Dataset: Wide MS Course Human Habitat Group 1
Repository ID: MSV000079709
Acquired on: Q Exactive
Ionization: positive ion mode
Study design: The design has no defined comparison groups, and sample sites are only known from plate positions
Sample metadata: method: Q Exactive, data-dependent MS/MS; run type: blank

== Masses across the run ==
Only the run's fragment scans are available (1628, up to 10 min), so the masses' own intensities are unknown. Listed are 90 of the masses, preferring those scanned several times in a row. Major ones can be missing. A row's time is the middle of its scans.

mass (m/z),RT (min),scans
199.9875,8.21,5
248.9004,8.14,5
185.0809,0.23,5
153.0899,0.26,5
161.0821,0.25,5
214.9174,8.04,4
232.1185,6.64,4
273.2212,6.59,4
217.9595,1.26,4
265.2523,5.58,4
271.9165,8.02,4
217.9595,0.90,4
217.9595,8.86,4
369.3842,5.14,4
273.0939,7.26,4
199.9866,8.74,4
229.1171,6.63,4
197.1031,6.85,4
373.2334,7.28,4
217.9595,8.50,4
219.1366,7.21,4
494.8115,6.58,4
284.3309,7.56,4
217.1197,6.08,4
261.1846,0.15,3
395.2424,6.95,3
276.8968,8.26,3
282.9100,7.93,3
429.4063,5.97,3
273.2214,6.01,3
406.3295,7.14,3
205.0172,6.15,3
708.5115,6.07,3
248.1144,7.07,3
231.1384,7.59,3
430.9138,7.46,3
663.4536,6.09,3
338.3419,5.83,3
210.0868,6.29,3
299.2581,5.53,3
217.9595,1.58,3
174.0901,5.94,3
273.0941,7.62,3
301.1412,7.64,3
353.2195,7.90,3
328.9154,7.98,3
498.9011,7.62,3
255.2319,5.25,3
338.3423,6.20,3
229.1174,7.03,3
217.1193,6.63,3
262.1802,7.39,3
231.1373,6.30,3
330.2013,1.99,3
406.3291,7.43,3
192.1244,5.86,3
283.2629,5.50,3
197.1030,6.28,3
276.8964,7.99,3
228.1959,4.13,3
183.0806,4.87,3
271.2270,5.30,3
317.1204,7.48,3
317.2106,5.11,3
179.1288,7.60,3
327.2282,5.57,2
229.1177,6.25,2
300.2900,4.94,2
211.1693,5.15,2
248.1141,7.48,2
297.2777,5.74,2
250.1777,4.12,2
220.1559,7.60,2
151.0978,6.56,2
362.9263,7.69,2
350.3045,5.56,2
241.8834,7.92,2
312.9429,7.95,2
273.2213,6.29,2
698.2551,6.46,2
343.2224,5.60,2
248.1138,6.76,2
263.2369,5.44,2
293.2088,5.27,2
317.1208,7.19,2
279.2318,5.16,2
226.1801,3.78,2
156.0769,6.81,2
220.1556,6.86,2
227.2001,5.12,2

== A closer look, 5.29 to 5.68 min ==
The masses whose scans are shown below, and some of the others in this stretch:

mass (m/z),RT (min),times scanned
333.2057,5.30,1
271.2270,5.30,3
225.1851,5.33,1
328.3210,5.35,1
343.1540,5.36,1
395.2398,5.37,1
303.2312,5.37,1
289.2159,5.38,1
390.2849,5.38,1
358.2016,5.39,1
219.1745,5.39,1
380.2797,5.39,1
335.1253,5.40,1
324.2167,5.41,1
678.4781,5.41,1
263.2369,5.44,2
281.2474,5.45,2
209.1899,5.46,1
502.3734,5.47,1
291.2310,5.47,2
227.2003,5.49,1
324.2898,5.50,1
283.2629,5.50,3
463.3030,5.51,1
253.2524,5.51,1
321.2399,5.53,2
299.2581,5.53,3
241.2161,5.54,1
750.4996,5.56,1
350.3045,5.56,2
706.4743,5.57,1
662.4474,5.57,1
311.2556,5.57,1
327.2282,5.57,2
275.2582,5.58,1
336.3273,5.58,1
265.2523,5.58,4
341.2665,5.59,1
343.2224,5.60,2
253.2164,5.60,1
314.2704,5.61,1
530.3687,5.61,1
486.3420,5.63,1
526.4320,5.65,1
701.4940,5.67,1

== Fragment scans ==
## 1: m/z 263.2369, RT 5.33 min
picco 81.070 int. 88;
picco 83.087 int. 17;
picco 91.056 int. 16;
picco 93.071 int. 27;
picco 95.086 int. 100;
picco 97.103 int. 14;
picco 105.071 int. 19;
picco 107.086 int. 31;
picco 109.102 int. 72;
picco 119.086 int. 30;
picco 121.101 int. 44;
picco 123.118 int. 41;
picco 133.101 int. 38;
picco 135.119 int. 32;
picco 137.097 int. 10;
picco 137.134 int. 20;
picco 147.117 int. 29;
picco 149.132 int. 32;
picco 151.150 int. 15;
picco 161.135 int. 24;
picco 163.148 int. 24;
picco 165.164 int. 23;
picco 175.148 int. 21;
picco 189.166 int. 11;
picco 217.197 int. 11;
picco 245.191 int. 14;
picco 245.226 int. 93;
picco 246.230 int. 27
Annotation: Precursor loses C2H6O to 217.197. Fragments with one fitting formula: 163.148 C12H19+, 149.132 C11H17+, 147.117 C11H15+, 137.097 C9H13O+, 133.101 C10H13+, 121.101 C9H13+, 119.086 C9H11+, 109.102 C8H13+, 107.086 C8H11+, 95.086 C7H11+, 81.070 C6H9+.

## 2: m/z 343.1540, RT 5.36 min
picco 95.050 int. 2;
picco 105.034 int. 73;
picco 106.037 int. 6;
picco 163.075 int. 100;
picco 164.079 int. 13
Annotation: [M+H]+ of C20H22O5; best candidate, uncertain: Di(propylene glycol) dibenzoate, CC(COCC(C)OC(=O)c1ccccc1)OC(=O)c1ccccc1. Likely class: Benzene and substituted derivatives. This scan alone may not settle the call.
Assigned peaks: m/z 105.034 C7H5O+ | m/z 163.075 C10H11O2+
Possible structures for C20H22O5 [M+H]+ (probability): Di(propylene glycol) dibenzoate, CC(COCC(C)OC(=O)c1ccccc1)OC(=O)c1ccccc1 (64%) | 2-(2-benzoyloxypropoxy)propyl benzoate, CC(COC(=O)c1ccccc1)OCC(C)OC(=O)c1ccccc1 (8%) | 3-(3-benzoyloxypropoxy)propyl benzoate, O=C(OCCCOCCCOC(=O)c1ccccc1)c1ccccc1 (7%) | 2-(1-benzoyloxypropan-2-yloxy)propyl benzoate, CC(COC(=O)c1ccccc1)OC(C)COC(=O)c1ccccc1 (7%) | none of these (14%)

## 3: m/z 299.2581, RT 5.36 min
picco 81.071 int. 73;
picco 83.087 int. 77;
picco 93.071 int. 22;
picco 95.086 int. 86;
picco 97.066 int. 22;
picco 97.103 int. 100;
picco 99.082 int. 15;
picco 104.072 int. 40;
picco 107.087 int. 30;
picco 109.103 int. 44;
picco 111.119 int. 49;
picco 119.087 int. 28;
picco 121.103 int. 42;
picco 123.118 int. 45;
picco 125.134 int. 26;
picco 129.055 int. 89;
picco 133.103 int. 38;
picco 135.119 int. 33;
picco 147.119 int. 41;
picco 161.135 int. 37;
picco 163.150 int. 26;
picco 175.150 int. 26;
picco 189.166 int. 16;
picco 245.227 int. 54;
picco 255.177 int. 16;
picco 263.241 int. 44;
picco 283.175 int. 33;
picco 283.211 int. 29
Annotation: Composition C18H35O3+; not identified further. This ion alone may not settle the call.

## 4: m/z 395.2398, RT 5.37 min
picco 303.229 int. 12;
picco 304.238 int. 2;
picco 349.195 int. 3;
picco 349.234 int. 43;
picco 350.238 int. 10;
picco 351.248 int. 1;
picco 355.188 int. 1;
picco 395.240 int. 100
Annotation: Candidate ion formulas, none certain: C17H35N2O8+, score 0.12.

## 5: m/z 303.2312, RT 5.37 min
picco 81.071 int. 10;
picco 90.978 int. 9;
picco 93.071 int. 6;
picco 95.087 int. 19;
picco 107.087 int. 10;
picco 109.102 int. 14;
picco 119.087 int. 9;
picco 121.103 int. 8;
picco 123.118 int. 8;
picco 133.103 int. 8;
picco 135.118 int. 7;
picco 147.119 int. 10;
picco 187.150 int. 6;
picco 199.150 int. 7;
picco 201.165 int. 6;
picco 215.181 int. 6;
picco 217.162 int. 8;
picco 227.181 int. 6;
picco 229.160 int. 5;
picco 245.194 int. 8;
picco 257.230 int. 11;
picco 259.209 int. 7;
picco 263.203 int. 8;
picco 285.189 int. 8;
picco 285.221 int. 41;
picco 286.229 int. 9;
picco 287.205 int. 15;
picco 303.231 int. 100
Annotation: Fragments with one fitting formula: 135.118 C10H15+, 109.102 C8H13+, 93.071 C7H9+.

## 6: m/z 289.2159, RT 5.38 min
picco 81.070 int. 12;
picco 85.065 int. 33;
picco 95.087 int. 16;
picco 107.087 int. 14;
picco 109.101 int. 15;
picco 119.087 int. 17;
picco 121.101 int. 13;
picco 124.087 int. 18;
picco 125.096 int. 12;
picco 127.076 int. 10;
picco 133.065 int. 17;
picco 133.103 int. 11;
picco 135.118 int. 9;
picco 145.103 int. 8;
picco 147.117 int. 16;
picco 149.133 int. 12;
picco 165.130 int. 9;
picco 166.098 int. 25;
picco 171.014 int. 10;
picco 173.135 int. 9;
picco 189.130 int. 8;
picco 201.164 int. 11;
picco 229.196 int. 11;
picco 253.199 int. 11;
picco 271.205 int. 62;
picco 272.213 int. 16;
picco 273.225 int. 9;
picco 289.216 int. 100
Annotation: Composition C19H29O2+; not identified further.

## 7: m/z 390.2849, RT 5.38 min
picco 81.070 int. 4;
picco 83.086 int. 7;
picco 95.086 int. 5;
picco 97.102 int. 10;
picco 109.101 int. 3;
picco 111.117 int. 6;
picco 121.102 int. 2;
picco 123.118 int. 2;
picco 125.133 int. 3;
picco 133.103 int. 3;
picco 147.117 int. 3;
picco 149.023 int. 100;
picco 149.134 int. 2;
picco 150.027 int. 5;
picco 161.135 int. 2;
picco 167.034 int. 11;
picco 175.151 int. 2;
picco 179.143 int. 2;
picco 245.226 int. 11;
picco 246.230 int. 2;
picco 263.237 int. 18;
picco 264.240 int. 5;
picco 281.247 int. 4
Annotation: Fragments with one fitting formula: 111.117 C8H15+, 97.102 C7H13+, 83.086 C6H11+.

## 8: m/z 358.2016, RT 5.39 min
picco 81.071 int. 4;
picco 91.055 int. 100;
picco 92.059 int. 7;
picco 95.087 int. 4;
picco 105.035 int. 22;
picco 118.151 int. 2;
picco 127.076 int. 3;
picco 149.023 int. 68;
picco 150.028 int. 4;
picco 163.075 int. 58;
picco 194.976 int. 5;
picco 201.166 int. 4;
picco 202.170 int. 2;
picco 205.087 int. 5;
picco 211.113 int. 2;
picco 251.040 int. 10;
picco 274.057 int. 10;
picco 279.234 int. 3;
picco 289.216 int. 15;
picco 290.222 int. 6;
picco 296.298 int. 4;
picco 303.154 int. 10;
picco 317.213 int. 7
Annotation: Ion formula probably C21H28NO4+.
Assigned peaks: m/z 81.071 C6H9+ | m/z 91.055 C7H7+ | m/z 95.087 C7H11+ | m/z 149.023 C8H5O3+ | m/z 163.075 C10H11O2+ | m/z 205.087 C12H13O3+

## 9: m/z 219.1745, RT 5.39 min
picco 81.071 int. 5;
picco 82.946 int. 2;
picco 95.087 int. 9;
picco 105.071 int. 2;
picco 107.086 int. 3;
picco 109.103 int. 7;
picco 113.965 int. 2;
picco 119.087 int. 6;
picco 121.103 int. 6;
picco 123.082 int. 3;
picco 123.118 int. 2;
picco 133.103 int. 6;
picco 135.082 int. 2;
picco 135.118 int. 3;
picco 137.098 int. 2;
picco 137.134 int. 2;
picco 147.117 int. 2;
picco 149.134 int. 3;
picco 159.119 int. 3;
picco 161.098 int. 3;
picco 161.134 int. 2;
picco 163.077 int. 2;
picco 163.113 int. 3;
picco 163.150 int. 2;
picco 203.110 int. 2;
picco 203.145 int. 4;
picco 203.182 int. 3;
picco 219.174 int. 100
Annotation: Composition C15H23O+; not identified further.
Assigned peaks: m/z 81.071 C6H9+ | m/z 95.087 C7H11+ | m/z 105.071 C8H9+ | m/z 107.086 C8H11+ | m/z 109.103 C8H13+ | m/z 123.082 C8H11O+ (C7H12 lost) | m/z 123.118 C9H15+ (C6H8O lost) | m/z 135.082 C9H11O+ (C6H12 lost) | m/z 135.118 C10H15+ (C5H8O lost) | m/z 137.134 C10H17+ (C5H6O lost) | m/z 147.117 C11H15+ (C4H8O lost) | m/z 149.134 C11H17+ (C4H6O lost) | m/z 161.098 C11H13O+ (C4H10 lost) | m/z 161.134 C12H17+ (C3H6O lost) | m/z 163.113 C11H15O+ (C4H8 lost) | m/z 203.145 C14H19O+ (CH4 lost) | m/z 219.174 C15H23O+ precursor
Possible structures for C15H22O [M+H]+ (probability): Nootkatone, C=C(C)C1CCC2=CC(=O)CC(C)C2(C)C1 (10%) | alpha-Vetivone, CC(C)=C1CCC2=CC(=O)CC(C)C2(C)C1 (6%) | C=C(C)C1CCC(=C)C2(CCC(=O)C2C)C1 (3%) | none of these (81%)

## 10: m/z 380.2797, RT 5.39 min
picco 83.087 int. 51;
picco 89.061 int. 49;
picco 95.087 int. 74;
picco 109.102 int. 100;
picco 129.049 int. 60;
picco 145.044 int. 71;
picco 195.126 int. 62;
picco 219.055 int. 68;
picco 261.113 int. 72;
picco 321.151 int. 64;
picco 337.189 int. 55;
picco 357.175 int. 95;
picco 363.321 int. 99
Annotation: Ion formula probably C22H38NO4+. Some main peaks are unassigned, so the spectrum may be mixed.

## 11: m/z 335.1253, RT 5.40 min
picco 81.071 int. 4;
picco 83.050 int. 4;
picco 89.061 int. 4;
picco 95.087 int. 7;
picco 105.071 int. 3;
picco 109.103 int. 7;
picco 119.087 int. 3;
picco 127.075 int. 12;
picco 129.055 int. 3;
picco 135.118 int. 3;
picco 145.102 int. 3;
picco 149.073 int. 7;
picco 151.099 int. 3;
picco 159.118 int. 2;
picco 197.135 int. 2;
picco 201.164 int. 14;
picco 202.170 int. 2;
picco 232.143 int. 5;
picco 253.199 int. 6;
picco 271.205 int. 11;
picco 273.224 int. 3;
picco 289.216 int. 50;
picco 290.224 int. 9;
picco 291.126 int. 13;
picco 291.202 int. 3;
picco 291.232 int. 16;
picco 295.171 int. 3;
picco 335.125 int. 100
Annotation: Composition C19H20NaO4+; not identified further. This ion alone may not settle the call.

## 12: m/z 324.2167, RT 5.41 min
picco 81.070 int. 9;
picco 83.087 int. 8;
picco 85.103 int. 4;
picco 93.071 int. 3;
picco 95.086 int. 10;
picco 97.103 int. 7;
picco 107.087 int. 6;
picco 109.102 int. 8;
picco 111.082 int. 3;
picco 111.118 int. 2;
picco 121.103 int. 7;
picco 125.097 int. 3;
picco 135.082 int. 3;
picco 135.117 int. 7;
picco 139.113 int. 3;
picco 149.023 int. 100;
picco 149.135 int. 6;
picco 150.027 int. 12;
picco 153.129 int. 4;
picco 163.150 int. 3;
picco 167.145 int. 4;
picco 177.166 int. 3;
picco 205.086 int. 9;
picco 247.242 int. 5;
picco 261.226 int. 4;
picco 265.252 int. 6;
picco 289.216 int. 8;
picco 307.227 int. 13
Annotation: Ion C18H30NO4+, likely [M+NH4]+ of C18H26O4; structure open. Likely class: Benzene and substituted derivatives. This scan alone may not settle the call.
Assigned peaks: m/z 81.070 C6H9+ | m/z 83.087 C6H11+ | m/z 95.086 C7H11+ | m/z 109.102 C8H13+ | m/z 135.117 C10H15+ | m/z 149.023 C8H5O3+
Possible structures for C18H26O4 [M+NH4]+ (probability): Dipentyl phthalate, CCCCCOC(=O)c1ccccc1C(=O)OCCCCC (5%) | 1-O-butyl 2-O-hexyl benzene-1,2-dicarboxylate, CCCCCCOC(=O)c1ccccc1C(=O)OCCCC (5%) | CCCCOC(=O)c1ccccc1C(=O)OCC(CC)CC (3%) | none of these (87%)

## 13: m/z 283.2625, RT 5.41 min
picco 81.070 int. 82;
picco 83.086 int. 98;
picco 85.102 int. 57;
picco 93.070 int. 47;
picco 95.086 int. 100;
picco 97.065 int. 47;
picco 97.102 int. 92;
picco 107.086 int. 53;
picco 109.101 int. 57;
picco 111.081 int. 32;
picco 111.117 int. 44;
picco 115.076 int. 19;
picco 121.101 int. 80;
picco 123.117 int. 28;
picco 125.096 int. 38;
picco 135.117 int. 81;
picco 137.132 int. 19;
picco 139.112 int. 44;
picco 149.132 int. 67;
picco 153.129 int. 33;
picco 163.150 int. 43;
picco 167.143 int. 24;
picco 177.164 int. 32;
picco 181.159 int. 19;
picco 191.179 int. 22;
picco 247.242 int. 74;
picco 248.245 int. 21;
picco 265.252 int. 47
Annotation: Level 3: C18H34O2 | [M+H]+ | FA 18:1 or isomer. (fatty acid).
Assigned peaks: m/z 95.086 C7H11+ | m/z 97.065 C6H9O+ | m/z 97.102 C7H13+ | m/z 107.086 C8H11+ | m/z 109.101 C8H13+ | m/z 111.081 C7H11O+ | m/z 111.117 C8H15+ | m/z 115.076 C6H11O2+ | m/z 121.101 C9H13+ | m/z 123.117 C9H15+ | m/z 125.096 C8H13O+ | m/z 135.117 C10H15+ | m/z 137.132 C10H17+ | m/z 139.112 C9H15O+ | m/z 149.132 C11H17+ | m/z 167.143 C11H19O+ | m/z 181.159 C12H21O+

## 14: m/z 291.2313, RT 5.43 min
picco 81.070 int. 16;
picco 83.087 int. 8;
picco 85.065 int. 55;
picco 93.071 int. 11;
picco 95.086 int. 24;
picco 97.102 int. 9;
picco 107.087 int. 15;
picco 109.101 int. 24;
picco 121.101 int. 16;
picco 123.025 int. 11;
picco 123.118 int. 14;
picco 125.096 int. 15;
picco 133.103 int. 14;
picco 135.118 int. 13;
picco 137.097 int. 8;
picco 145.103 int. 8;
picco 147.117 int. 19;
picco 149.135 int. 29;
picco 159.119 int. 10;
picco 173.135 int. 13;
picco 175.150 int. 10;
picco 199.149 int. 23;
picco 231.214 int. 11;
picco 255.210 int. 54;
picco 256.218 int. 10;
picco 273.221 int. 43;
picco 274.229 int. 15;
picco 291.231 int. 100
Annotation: Precursor loses 2 H2O to 255.210. Fragments with one fitting formula: 147.117 C11H15+, 137.097 C9H13O+, 125.096 C8H13O+, 121.101 C9H13+, 109.101 C8H13+, 95.086 C7H11+, 85.065 C5H9O+, 81.070 C6H9+.

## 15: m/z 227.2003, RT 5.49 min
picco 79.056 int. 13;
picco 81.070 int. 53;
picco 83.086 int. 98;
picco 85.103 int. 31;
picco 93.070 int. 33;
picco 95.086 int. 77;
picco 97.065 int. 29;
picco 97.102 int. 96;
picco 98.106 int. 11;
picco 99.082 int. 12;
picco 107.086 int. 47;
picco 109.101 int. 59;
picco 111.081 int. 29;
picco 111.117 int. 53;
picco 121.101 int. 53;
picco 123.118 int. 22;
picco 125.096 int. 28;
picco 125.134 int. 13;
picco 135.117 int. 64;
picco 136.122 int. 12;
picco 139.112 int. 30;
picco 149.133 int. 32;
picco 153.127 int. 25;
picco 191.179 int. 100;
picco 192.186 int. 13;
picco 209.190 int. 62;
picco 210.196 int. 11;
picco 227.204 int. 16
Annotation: Ion C14H27O2+, likely [M+H]+ of C14H26O2; structure open.
Assigned peaks: m/z 79.056 C6H7+ | m/z 81.070 C6H9+ | m/z 83.086 C6H11+ | m/z 85.103 C6H13+ | m/z 93.070 C7H9+ | m/z 95.086 C7H11+ | m/z 97.065 C6H9O+ | m/z 97.102 C7H13+ | m/z 99.082 C6H11O+ | m/z 107.086 C8H11+ | m/z 109.101 C8H13+ | m/z 111.081 C7H11O+ | m/z 111.117 C8H15+ | m/z 121.101 C9H13+ | m/z 125.096 C8H13O+ | m/z 125.134 C9H17+ | m/z 139.112 C9H15O+ (C5H12O lost) | m/z 149.133 C11H17+ | m/z 153.127 C10H17O+ (C4H10O lost) | m/z 227.204 C14H27O2+ precursor
Possible structures (probability): delta-Tetradecalactone, CCCCCCCCCC1CCCC(=O)O1 as [M+H]+ (25%) | gamma-Tetradecalactone, CCCCCCCCCCC1CCC(=O)O1 as [M+H]+ (7%) | hydroxytetradecanoate, CCCCCCCCCCCC(O)CC(=O)O as [M+H-H2O]+ (6%) | none of these (62%)

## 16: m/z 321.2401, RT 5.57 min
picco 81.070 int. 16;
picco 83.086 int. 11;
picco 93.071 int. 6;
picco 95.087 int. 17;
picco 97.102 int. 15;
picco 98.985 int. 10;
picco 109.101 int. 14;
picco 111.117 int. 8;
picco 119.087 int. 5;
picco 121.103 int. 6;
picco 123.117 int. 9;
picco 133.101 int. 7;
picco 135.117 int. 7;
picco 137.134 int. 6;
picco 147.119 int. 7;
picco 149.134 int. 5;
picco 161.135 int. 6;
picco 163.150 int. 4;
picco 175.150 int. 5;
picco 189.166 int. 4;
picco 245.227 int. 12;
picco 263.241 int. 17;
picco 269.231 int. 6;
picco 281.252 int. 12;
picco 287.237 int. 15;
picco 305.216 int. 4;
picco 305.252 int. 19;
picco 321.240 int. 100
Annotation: Ion C18H34NaO3+, likely [M+Na]+ of C18H34O3; structure open.

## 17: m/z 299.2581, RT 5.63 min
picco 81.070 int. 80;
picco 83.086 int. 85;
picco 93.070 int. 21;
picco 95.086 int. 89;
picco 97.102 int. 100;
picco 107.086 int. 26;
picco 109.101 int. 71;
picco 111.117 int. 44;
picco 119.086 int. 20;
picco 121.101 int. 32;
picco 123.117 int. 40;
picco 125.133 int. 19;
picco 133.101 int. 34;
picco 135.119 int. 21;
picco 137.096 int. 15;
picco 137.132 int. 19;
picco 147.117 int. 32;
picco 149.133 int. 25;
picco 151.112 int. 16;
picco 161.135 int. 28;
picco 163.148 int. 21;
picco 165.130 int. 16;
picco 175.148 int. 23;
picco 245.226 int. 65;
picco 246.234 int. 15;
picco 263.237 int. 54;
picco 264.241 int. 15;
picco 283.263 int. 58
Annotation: Appears at about the same time as scan 16, and together they fit one molecule, C18H34O3, as [M+Na]+ there and [M+H]+ here. The ion is then C18H35O3+.
Assigned peaks: m/z 81.070 C6H9+ | m/z 83.086 C6H11+ | m/z 93.070 C7H9+ | m/z 95.086 C7H11+ | m/z 97.102 C7H13+ | m/z 107.086 C8H11+ | m/z 109.101 C8H13+ | m/z 111.117 C8H15+ | m/z 119.086 C9H11+ | m/z 121.101 C9H13+ | m/z 123.117 C9H15+ | m/z 125.133 C9H17+ | m/z 133.101 C10H13+ | m/z 137.096 C9H13O+ | m/z 137.132 C10H17+ | m/z 147.117 C11H15+ | m/z 149.133 C11H17+ | m/z 151.112 C10H15O+ | m/z 163.148 C12H19+
Possible structures for C18H34O3 [M+H]+ (probability): FA 18:1+1O, CCCCCCCCC1OC1CCCCCCCC(=O)O (31%) | 10-Oxooctadecanoic acid, CCCCCCCCC(=O)CCCCCCCCC(=O)O (5%) | 12-Oxooctadecanoic acid, CCCCCCC(=O)CCCCCCCCCCC(=O)O (4%) | none of these (60%)

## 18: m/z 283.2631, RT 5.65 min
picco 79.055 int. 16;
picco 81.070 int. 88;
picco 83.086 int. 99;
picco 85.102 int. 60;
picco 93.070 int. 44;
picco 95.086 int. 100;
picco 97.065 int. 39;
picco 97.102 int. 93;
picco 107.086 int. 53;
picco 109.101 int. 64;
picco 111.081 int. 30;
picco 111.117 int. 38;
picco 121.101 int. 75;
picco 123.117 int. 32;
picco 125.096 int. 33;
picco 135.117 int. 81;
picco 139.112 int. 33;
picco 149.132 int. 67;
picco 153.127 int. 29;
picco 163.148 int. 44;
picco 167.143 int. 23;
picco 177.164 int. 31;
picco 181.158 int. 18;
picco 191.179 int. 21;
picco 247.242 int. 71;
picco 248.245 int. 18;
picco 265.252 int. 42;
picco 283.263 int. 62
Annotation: Candidate ion formulas, none certain: C18H35O2+, score 0.88. If right, neutral C18H34O2, [M+H]+. If C18H35O2+: fragment formulas: 167.143 C11H19O+, 153.127 C10H17O+, 149.132 C11H17+, 139.112 C9H15O+, 135.117 C10H15+, 125.096 C8H13O+, 123.117 C9H15+, 121.101 C9H13+, 111.117 C8H15+, 111.081 C7H11O+, 109.101 C8H13+, 107.086 C8H11+, 97.102 C7H13+, 97.065 C6H9O+, 95.086 C7H11+, 93.070 C7H9+, 85.102 C6H13+, 83.086 C6H11+, 81.070 C6H9+, 79.055 C6H7+.

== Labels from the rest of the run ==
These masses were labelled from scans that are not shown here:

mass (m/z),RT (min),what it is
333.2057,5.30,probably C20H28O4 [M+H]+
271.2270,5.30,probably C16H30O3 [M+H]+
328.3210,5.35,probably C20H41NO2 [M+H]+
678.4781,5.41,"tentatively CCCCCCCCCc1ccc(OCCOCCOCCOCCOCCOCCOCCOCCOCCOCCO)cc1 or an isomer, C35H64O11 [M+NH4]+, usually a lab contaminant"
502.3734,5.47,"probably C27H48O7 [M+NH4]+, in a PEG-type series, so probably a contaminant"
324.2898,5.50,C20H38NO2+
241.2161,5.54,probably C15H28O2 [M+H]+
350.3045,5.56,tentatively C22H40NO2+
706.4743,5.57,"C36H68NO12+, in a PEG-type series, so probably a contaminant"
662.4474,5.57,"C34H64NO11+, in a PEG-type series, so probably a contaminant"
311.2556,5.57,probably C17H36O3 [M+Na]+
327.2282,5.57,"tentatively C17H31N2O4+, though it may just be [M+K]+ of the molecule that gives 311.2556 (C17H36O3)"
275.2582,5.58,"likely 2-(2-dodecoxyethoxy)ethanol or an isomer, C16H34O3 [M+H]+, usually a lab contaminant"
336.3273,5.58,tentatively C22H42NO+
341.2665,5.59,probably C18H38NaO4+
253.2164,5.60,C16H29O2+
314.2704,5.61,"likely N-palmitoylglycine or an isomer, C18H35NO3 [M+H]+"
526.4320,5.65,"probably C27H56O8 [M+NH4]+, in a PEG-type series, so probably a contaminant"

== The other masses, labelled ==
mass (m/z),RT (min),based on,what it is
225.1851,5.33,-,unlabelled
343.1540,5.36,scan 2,"tentatively Di(propylene glycol) dibenzoate, C20H22O5 [M+H]+, usually a lab contaminant"
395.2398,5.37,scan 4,unlabelled
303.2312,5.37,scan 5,unlabelled
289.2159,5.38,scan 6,probably C19H29O2+
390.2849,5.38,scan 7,unlabelled
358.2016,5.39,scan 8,tentatively C21H28NO4+
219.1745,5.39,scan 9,C15H23O+
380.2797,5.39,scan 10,tentatively C22H38NO4+ (the spectrum may be mixed)
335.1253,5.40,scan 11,probably C19H20NaO4+
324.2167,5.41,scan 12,probably C18H26O4 [M+NH4]+
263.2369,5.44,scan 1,unlabelled
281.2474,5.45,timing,probably [M+H-H2O]+ of the molecule that gives 299.2581 (C18H34O3)
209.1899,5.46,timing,probably [M+H-H2O]+ of the molecule that gives 227.2003 (C14H26O2)
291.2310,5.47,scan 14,unlabelled
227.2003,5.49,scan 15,probably C14H26O2 [M+H]+
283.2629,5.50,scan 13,"tentatively FA 18:1 or an isomer, C18H34O2 [M+H]+"
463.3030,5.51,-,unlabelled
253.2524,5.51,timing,probably [M+H-2H2O]+ of the molecule that gives 311.2556 (C17H36O3)
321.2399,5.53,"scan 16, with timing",probably [M+Na]+ of the molecule that gives 299.2581 (C18H34O3)
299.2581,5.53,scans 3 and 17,probably C18H34O3 [M+H]+
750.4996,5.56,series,"probably a PEG-type polymer or detergent, one of a series 44.026 Da apart in neutral mass"
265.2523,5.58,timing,probably [M+H-H2O]+ of the molecule that gives 283.2629 (tentatively FA 18:1 or an isomer)
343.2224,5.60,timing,probably [M+2Na-H]+ of the molecule that gives 299.2581 (C18H34O3)
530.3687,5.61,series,"probably a PEG-type polymer or detergent, one of a series 44.026 Da apart in neutral mass"
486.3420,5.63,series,"probably a PEG-type polymer or detergent, one of a series 44.026 Da apart in neutral mass"
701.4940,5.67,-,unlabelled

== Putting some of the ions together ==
- At 5.49 min, 2 masses probably come from one molecule, C14H26O2: 227.2003 [M+H]+ and 209.1899 [M+H-H2O]+.
- At 5.50 min, 2 masses probably come from one molecule, tentatively FA 18:1 or an isomer (C18H34O2): 283.2629 [M+H]+ and 265.2523 [M+H-H2O]+.
- At 5.53 min, 4 masses probably come from one molecule, C18H34O3: 299.2581 [M+H]+, 321.2399 [M+Na]+, 281.2474 [M+H-H2O]+ and 343.2224 [M+2Na-H]+.
- At 5.57 min, 2 masses probably come from one molecule, C17H36O3: 311.2556 [M+Na]+ and 253.2524 [M+H-2H2O]+.